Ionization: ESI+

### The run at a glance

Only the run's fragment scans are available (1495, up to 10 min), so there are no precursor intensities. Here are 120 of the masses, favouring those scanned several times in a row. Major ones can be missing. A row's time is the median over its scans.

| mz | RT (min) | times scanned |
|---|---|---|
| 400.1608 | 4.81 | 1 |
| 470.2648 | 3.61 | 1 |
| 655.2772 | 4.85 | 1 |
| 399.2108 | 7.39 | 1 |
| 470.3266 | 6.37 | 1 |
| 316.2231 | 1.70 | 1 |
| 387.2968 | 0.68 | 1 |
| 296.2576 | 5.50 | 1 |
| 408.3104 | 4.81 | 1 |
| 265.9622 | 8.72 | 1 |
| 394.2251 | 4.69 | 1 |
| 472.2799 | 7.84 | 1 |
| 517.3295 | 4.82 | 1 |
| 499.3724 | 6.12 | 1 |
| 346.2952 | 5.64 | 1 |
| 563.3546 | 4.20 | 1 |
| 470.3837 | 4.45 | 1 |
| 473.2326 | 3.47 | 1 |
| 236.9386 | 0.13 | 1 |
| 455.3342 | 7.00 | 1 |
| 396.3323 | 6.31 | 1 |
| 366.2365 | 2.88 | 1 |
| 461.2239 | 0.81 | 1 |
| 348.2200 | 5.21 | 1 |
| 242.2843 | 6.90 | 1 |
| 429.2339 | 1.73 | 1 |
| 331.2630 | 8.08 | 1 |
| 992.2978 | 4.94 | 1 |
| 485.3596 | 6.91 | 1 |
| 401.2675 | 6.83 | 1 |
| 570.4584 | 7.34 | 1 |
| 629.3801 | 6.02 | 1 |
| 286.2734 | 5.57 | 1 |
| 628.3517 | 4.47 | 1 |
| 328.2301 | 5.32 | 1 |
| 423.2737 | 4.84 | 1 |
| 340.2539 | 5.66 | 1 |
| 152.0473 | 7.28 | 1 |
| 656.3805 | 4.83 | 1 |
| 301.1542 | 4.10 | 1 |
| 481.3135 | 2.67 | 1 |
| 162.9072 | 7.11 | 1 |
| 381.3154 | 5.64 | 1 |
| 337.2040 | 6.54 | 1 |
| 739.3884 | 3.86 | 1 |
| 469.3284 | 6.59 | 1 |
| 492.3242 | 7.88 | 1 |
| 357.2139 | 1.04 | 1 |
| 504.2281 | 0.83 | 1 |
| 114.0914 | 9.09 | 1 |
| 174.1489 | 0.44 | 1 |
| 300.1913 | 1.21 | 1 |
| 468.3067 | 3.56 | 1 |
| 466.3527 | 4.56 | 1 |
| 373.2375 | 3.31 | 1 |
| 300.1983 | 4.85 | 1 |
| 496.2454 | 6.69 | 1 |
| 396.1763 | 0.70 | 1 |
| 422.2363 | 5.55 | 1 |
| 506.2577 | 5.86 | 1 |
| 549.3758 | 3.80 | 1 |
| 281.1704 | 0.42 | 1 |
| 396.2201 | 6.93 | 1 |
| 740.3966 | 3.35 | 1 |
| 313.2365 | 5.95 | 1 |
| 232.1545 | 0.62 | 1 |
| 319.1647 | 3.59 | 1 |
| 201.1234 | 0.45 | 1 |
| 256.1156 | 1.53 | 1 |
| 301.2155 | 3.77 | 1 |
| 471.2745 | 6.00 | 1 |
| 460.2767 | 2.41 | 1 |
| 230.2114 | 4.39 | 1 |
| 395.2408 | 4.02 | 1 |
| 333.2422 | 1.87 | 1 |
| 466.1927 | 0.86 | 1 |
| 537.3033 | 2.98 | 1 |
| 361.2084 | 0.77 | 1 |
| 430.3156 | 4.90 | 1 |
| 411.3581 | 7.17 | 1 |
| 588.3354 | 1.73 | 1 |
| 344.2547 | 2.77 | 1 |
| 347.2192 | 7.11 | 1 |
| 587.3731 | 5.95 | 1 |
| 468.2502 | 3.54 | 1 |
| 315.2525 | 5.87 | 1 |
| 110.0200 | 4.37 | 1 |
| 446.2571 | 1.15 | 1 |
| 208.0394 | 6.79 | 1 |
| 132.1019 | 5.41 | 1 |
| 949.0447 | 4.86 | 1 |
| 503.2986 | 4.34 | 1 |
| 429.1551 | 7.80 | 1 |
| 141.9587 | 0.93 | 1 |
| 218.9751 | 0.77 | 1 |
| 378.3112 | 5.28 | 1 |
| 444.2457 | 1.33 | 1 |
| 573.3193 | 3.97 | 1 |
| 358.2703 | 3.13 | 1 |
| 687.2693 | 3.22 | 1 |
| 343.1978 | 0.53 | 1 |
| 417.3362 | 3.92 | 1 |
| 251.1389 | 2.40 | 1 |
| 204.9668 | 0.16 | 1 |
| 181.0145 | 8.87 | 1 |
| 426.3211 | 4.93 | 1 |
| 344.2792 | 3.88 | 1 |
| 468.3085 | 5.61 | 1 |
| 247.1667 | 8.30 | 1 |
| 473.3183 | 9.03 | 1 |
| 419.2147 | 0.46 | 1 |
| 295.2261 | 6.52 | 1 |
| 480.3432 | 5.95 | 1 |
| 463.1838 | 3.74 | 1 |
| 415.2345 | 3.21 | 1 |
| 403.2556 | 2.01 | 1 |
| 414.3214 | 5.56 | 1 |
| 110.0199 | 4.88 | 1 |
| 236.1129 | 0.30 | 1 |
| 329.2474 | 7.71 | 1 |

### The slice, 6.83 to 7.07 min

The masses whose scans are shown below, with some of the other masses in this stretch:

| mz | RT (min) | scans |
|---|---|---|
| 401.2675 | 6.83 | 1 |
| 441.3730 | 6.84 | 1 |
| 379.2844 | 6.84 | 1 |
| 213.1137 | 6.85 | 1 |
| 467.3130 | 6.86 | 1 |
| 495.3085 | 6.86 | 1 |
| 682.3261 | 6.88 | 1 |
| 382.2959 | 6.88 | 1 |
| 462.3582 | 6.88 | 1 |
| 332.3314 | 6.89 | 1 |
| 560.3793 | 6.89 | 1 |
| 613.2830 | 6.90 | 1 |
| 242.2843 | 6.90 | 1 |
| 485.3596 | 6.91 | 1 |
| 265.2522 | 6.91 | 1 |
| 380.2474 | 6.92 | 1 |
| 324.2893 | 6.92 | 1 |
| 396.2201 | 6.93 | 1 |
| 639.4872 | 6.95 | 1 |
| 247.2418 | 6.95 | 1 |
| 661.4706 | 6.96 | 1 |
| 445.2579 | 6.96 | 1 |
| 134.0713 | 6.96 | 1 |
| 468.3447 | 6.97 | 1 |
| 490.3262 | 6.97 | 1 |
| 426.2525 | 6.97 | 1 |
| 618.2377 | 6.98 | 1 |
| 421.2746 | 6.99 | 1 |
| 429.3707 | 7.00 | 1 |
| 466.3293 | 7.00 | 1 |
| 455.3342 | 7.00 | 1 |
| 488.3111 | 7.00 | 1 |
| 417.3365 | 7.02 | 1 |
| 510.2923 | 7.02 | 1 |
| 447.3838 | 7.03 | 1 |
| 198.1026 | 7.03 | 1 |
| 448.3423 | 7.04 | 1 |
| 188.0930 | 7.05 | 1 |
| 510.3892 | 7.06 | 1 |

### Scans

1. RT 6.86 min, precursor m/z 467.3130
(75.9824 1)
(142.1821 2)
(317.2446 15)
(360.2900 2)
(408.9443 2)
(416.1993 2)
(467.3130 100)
Ion formula probably C28H44NaO4+. This scan alone may not settle the call. Estimated probability 0.69.
Fragment ions: 467.3130 = precursor; 317.2446 = C19H34NaO2+ (C9H10O2 lost)

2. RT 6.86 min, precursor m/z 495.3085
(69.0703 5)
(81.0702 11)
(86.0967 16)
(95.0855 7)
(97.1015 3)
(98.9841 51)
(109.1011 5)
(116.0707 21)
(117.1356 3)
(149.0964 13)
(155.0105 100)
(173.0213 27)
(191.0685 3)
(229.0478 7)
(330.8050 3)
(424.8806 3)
Small ions: 149.0964 C10H13O+, 116.0707 C5H10NO2+, 109.1011 C8H13+, 95.0855 C7H11+, 86.0967 C5H12N+, 81.0702 C6H9+. Commonly read as 86.0967 (leucine or isoleucine immonium), though other structures fit. Formula: undetermined. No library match.

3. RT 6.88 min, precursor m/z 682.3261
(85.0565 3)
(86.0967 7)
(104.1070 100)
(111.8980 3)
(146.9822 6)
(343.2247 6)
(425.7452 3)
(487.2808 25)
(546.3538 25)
Small ions: 104.1070 C5H14NO+, 86.0967 C5H12N+. Commonly read as 104.1070 (choline), though other structures fit. Formula: undetermined. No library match.

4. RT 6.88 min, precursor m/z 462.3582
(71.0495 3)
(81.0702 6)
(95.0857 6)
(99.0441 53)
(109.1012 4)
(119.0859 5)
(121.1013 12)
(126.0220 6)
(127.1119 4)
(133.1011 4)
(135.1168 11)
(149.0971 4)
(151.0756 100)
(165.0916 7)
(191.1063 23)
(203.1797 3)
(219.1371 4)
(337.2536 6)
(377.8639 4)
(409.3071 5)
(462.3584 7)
Ion C28H48NO4+, likely [M+NH4]+ of C28H44O4; structure open. Estimated probability 0.85. Class: Prenol lipids.
Fragment ions: 462.3584 = precursor; 191.1063 = C12H15O2+; 165.0916 = C10H13O2+; 151.0756 = C9H11O2+; 149.0971 = C10H13O+; 135.1168 = C10H15+; 127.1119 = C8H15O+; 121.1013 = C9H13+; 119.0859 = C9H11+; 109.1012 = C8H13+; 99.0441 = C5H7O2+; 95.0857 = C7H11+; 81.0702 = C6H9+

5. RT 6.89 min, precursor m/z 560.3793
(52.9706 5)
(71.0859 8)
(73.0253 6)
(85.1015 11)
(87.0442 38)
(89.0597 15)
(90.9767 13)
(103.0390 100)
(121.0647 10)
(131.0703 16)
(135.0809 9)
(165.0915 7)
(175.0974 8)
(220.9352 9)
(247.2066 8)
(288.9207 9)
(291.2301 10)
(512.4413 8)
[M+NH4]+ of C29H50O9; best candidate, uncertain: CCCCCCCCCc1ccc(OCCOCCOCCOCCOCCOCCOCC(=O)O)cc1. Estimated probability 0.69.
Fragment ions: 247.2066 = C17H27O+; 175.0974 = C8H15O4+; 165.0915 = C10H13O2+; 135.0809 = C9H11O+; 131.0703 = C6H11O3+; 121.0647 = C8H9O+; 103.0390 = C4H7O3+; 89.0597 = C4H9O2+; 87.0442 = C4H7O2+; 85.1015 = C6H13+; 71.0859 = C5H11+
Ranked candidates for C29H50O9 [M+NH4]+: 69% CCCCCCCCCc1ccc(OCCOCCOCCOCCOCCOCCOCC(=O)O)cc1; 3% CCC(C)CCC(CC)c1ccc(OCCOCCOCCOCCOCCOCCOCC(=O)O)cc1; 28% none of these

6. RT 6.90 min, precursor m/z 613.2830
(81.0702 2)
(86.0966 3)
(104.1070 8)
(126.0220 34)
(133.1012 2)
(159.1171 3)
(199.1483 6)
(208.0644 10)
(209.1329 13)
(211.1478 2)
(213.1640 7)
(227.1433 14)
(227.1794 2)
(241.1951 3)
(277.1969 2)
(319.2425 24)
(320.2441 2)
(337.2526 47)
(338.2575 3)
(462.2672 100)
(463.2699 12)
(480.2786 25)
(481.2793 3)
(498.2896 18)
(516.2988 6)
The ion is C26H49N2O10S2+.

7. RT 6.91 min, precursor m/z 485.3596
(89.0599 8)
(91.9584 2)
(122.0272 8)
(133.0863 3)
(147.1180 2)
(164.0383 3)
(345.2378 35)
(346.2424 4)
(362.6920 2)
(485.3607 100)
Small ions: 133.0863 C6H13O3+, 89.0599 C4H9O2+. Commonly read as 89.0599 (polyethylene glycol unit), though other structures fit. Formula: undetermined. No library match.

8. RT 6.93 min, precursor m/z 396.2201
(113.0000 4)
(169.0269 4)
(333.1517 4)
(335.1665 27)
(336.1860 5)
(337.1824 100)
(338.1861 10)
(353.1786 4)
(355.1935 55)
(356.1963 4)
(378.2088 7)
Tentative formulas, best first: C21H34NO4S+ 0.85. The first would be C21H33NO4S as [M+H]+. If C21H34NO4S+: fragments: 378.2088 C21H32NO3S+, 355.1935 C19H31O4S+, 353.1786 C19H29O4S+, 337.1824 C19H29O3S+, 335.1665 C19H27O3S+, 333.1517 C19H25O3S+. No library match.

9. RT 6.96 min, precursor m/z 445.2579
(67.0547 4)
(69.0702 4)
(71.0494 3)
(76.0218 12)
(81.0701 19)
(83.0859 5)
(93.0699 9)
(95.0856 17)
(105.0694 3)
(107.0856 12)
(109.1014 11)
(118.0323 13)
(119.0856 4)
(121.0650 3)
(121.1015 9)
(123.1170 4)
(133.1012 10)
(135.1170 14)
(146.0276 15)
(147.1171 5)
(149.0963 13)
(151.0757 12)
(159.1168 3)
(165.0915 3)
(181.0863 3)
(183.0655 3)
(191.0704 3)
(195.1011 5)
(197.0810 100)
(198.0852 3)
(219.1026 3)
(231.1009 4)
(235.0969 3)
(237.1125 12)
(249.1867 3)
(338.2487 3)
Ion formula probably C26H37O6+. Estimated probability 0.57.
Fragment ions: 237.1125 = C13H17O4+; 197.0810 = C10H13O4+; 195.1011 = C11H15O3+; 151.0757 = C9H11O2+; 149.0963 = C10H13O+; 147.1171 = C11H15+; 135.1170 = C10H15+; 133.1012 = C10H13+; 123.1170 = C9H15+; 121.1015 = C9H13+; 109.1014 = C8H13+; 107.0856 = C8H11+; 95.0856 = C7H11+; 93.0699 = C7H9+; 83.0859 = C6H11+; 81.0701 = C6H9+; 69.0702 = C5H9+

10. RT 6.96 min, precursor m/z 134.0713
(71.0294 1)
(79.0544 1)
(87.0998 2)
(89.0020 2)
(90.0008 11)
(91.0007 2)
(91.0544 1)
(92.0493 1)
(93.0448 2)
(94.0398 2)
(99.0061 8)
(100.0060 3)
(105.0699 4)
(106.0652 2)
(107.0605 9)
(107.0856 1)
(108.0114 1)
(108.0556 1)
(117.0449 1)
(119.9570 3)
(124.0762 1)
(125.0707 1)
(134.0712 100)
Ion C7H8N3+, likely [M+H]+ of C7H7N3; structure open.

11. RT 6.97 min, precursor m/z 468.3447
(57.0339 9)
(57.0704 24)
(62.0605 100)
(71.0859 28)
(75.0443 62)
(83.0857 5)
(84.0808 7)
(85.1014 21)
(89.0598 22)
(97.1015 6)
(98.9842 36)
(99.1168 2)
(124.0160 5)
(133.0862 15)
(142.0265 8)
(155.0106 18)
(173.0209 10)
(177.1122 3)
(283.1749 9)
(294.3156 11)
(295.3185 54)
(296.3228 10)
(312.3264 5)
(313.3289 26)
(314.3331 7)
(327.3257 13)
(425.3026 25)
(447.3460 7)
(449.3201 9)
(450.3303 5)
Likely the lipid LPE O-18:0 (C23H50NO6P, [M+H]+). Estimated probability 0.70.
Fragment ions: 425.3026 = C21H46O6P+ (C2H5N lost); 327.3257 = C21H43O2+ (C2H8NO4P lost); 312.3264 = C20H42NO+ (C3H9O5P lost); 294.3156 = C20H40N+; 173.0209 = C3H10O6P+; 155.0106 = C3H8O5P+; 142.0265 = C2H9NO4P+; 124.0160 = C2H7NO3P+; 98.9842 = H4O4P+; 97.1015 = C7H13+; 85.1014 = C6H13+; 84.0808 = C5H10N+; 83.0857 = C6H11+; 75.0443 = C3H7O2+; 71.0859 = C5H11+; 62.0605 = C2H8NO+; 57.0704 = C4H9+; 57.0339 = C3H5O+

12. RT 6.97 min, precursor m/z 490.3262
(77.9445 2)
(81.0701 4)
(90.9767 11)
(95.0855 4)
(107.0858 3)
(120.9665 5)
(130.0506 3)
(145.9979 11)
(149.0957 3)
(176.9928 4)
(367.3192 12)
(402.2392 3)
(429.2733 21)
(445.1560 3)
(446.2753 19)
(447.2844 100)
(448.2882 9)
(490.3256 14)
Appears at about the same time as scan 11, and together they fit one molecule, C23H50NO6P, as [M+H]+ there and [M+Na]+ here. Likely the lipid LPE O-18:0 (C23H50NO6P, [M+Na]+). Estimated probability 0.80.
Fragment ions: 490.3256 = precursor; 447.2844 = C21H45NaO6P+ (C2H5N lost); 429.2733 = C21H43NaO5P+ (C2H7NO lost); 367.3192 = C21H44NaO3+ (C2H6NO3P lost); 145.9979 = C2H6NNaO3P+

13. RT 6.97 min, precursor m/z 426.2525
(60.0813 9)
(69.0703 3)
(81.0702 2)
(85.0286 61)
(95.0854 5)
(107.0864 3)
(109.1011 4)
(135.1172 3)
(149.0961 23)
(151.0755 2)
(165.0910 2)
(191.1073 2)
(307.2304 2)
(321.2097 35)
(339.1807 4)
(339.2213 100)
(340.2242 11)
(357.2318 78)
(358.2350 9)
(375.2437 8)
Small ions: 149.0961 C10H13O+, 85.0286 C4H5O2+, 60.0813 C3H10N+. Commonly read as 85.0286 (the acylcarnitine marker), though other structures fit. Formula: undetermined. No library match.

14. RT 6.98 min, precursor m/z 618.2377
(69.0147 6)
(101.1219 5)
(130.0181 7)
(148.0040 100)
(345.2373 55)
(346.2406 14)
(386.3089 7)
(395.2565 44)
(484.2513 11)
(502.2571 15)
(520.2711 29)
Tentatively 3-Sulfocholyltaurine, CC(CCC(=O)NCCS(=O)(=O)O)C1CCC2C3C(O)CC4CC(OS(=O)(=O)O)CCC4(C)C3CC(O)C12C or a related isomer (C26H45NO10S2, [M+Na]+). This scan alone may not settle the call. Estimated probability 0.51.
Fragment ions: 520.2711 = C26H43NNaO6S+ (H2O4S lost); 386.3089 = C22H44NO2S+; 148.0040 = C2H7NNaO3S+
Ranked candidates for C26H45NO10S2 [M+Na]+: 13% 3-Sulfocholyltaurine, CC(CCC(=O)NCCS(=O)(=O)O)C1CCC2C3C(O)CC4CC(OS(=O)(=O)O)CCC4(C)C3CC(O)C12C; 8% CC(CCC(=O)NCCS(=O)(=O)O)C1CCC2C3C(OS(=O)(=O)O)CC4CC(O)CCC4(C)C3CC(O)C12C; 6% CC(CCC(=O)NCCS(=O)(=O)O)C1CCC2C3C(OS(=O)(=O)O)C(O)C4CC(O)CCC4(C)C3CCC12C; 73% none of these

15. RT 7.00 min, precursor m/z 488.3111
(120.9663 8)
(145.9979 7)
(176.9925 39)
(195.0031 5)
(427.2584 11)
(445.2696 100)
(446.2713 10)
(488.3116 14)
Likely the lipid LPE O-18:1 (C23H48NO6P, [M+Na]+). Estimated probability 0.72.
Fragment ions: 488.3116 = precursor; 445.2696 = C21H43NaO6P+ (C2H5N lost); 427.2584 = C21H41NaO5P+ (C2H7NO lost); 195.0031 = C3H9NaO6P+; 176.9925 = C3H7NaO5P+; 145.9979 = C2H6NNaO3P+

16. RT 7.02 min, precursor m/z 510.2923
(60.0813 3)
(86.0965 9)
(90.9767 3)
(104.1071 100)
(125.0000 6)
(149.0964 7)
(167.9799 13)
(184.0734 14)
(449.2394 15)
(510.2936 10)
Elutes with scan 15, and together they fit one molecule, C23H48NO6P, as [M+Na]+ there and [M+2Na-H]+ here. From this scan alone: Small ions: 149.0964 C10H13O+, 104.1071 C5H14NO+, 86.0965 C5H12N+. Commonly read as 104.1071 (choline), though other structures fit. Formula: undetermined. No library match.

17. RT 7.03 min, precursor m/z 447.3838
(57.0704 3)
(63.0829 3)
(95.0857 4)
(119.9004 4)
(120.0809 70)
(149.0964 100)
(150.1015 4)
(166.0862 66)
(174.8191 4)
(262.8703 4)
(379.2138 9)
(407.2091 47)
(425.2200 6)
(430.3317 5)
Small ions: 149.0964 C10H13O+, 120.0809 C8H10N+. Commonly read as 120.0809 (phenylalanine immonium), though other structures fit. Formula: undetermined. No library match.

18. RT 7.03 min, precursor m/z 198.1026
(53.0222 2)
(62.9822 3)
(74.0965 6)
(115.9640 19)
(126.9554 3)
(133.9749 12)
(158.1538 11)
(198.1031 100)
Formula: undetermined. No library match.

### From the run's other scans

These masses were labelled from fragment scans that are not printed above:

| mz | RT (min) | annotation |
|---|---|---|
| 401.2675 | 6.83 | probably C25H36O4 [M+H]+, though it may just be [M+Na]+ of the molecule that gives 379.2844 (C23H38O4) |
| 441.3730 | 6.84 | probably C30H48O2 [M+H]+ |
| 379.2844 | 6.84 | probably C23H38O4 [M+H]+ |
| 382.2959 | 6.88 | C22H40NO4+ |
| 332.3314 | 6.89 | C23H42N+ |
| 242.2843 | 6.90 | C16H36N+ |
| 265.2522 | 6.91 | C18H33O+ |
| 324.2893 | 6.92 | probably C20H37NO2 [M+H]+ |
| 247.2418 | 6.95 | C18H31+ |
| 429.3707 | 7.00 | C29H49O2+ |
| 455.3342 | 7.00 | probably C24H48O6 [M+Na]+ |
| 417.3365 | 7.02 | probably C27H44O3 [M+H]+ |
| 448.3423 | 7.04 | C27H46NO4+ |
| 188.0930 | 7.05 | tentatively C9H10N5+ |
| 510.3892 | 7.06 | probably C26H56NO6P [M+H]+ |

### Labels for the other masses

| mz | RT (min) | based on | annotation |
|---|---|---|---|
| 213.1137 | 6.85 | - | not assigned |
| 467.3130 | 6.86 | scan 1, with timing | probably [M+Na]+ of the molecule that gives 462.3582 (C28H44O4) |
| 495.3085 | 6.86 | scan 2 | not assigned |
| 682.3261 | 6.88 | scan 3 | not assigned |
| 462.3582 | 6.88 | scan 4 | probably C28H44O4 [M+NH4]+ |
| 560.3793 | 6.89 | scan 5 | tentatively CCCCCCCCCc1ccc(OCCOCCOCCOCCOCCOCCOCC(=O)O)cc1, C29H50O9 [M+NH4]+, usually a lab contaminant |
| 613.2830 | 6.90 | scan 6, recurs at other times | probably C26H49N2O10S2+ (perhaps background, or a peak's tail) |
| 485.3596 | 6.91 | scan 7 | not assigned |
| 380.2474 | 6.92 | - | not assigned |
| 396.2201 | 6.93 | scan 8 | not assigned |
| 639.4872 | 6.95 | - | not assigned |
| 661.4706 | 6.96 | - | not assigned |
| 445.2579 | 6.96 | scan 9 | tentatively C26H37O6+ |
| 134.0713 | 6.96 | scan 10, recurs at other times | probably C7H7N3 [M+H]+ (perhaps background, or a peak's tail) |
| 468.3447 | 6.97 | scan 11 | likely LPE O-18:0, C23H50NO6P [M+H]+ |
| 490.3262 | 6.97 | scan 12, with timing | probably [M+Na]+ of the molecule that gives 468.3447 (likely LPE O-18:0) |
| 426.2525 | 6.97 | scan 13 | not assigned |
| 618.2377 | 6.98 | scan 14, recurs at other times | tentatively 3-Sulfocholyltaurine or an isomer, C26H45NO10S2 [M+Na]+ (perhaps background, or a peak's tail) |
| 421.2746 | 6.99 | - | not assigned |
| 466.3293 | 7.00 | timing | probably [M+H]+ of the molecule that gives 488.3111 (likely LPE O-18:1) |
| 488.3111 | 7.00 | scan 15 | likely LPE O-18:1, C23H48NO6P [M+Na]+ |
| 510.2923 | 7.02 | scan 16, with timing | probably [M+2Na-H]+ of the molecule that gives 488.3111 (likely LPE O-18:1) |
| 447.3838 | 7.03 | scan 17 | not assigned |
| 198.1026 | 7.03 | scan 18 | not assigned |

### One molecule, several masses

- At 6.88 min, 2 masses probably come from one molecule, C28H44O4: 462.3582 [M+NH4]+ and 467.3130 [M+Na]+.
- At 6.97 min, 2 masses probably come from one molecule, likely LPE O-18:0 (C23H50NO6P): 468.3447 [M+H]+ and 490.3262 [M+Na]+.
- At 7.00 min, 3 masses probably come from one molecule, likely LPE O-18:1 (C23H48NO6P): 488.3111 [M+Na]+, 466.3293 [M+H]+ and 510.2923 [M+2Na-H]+.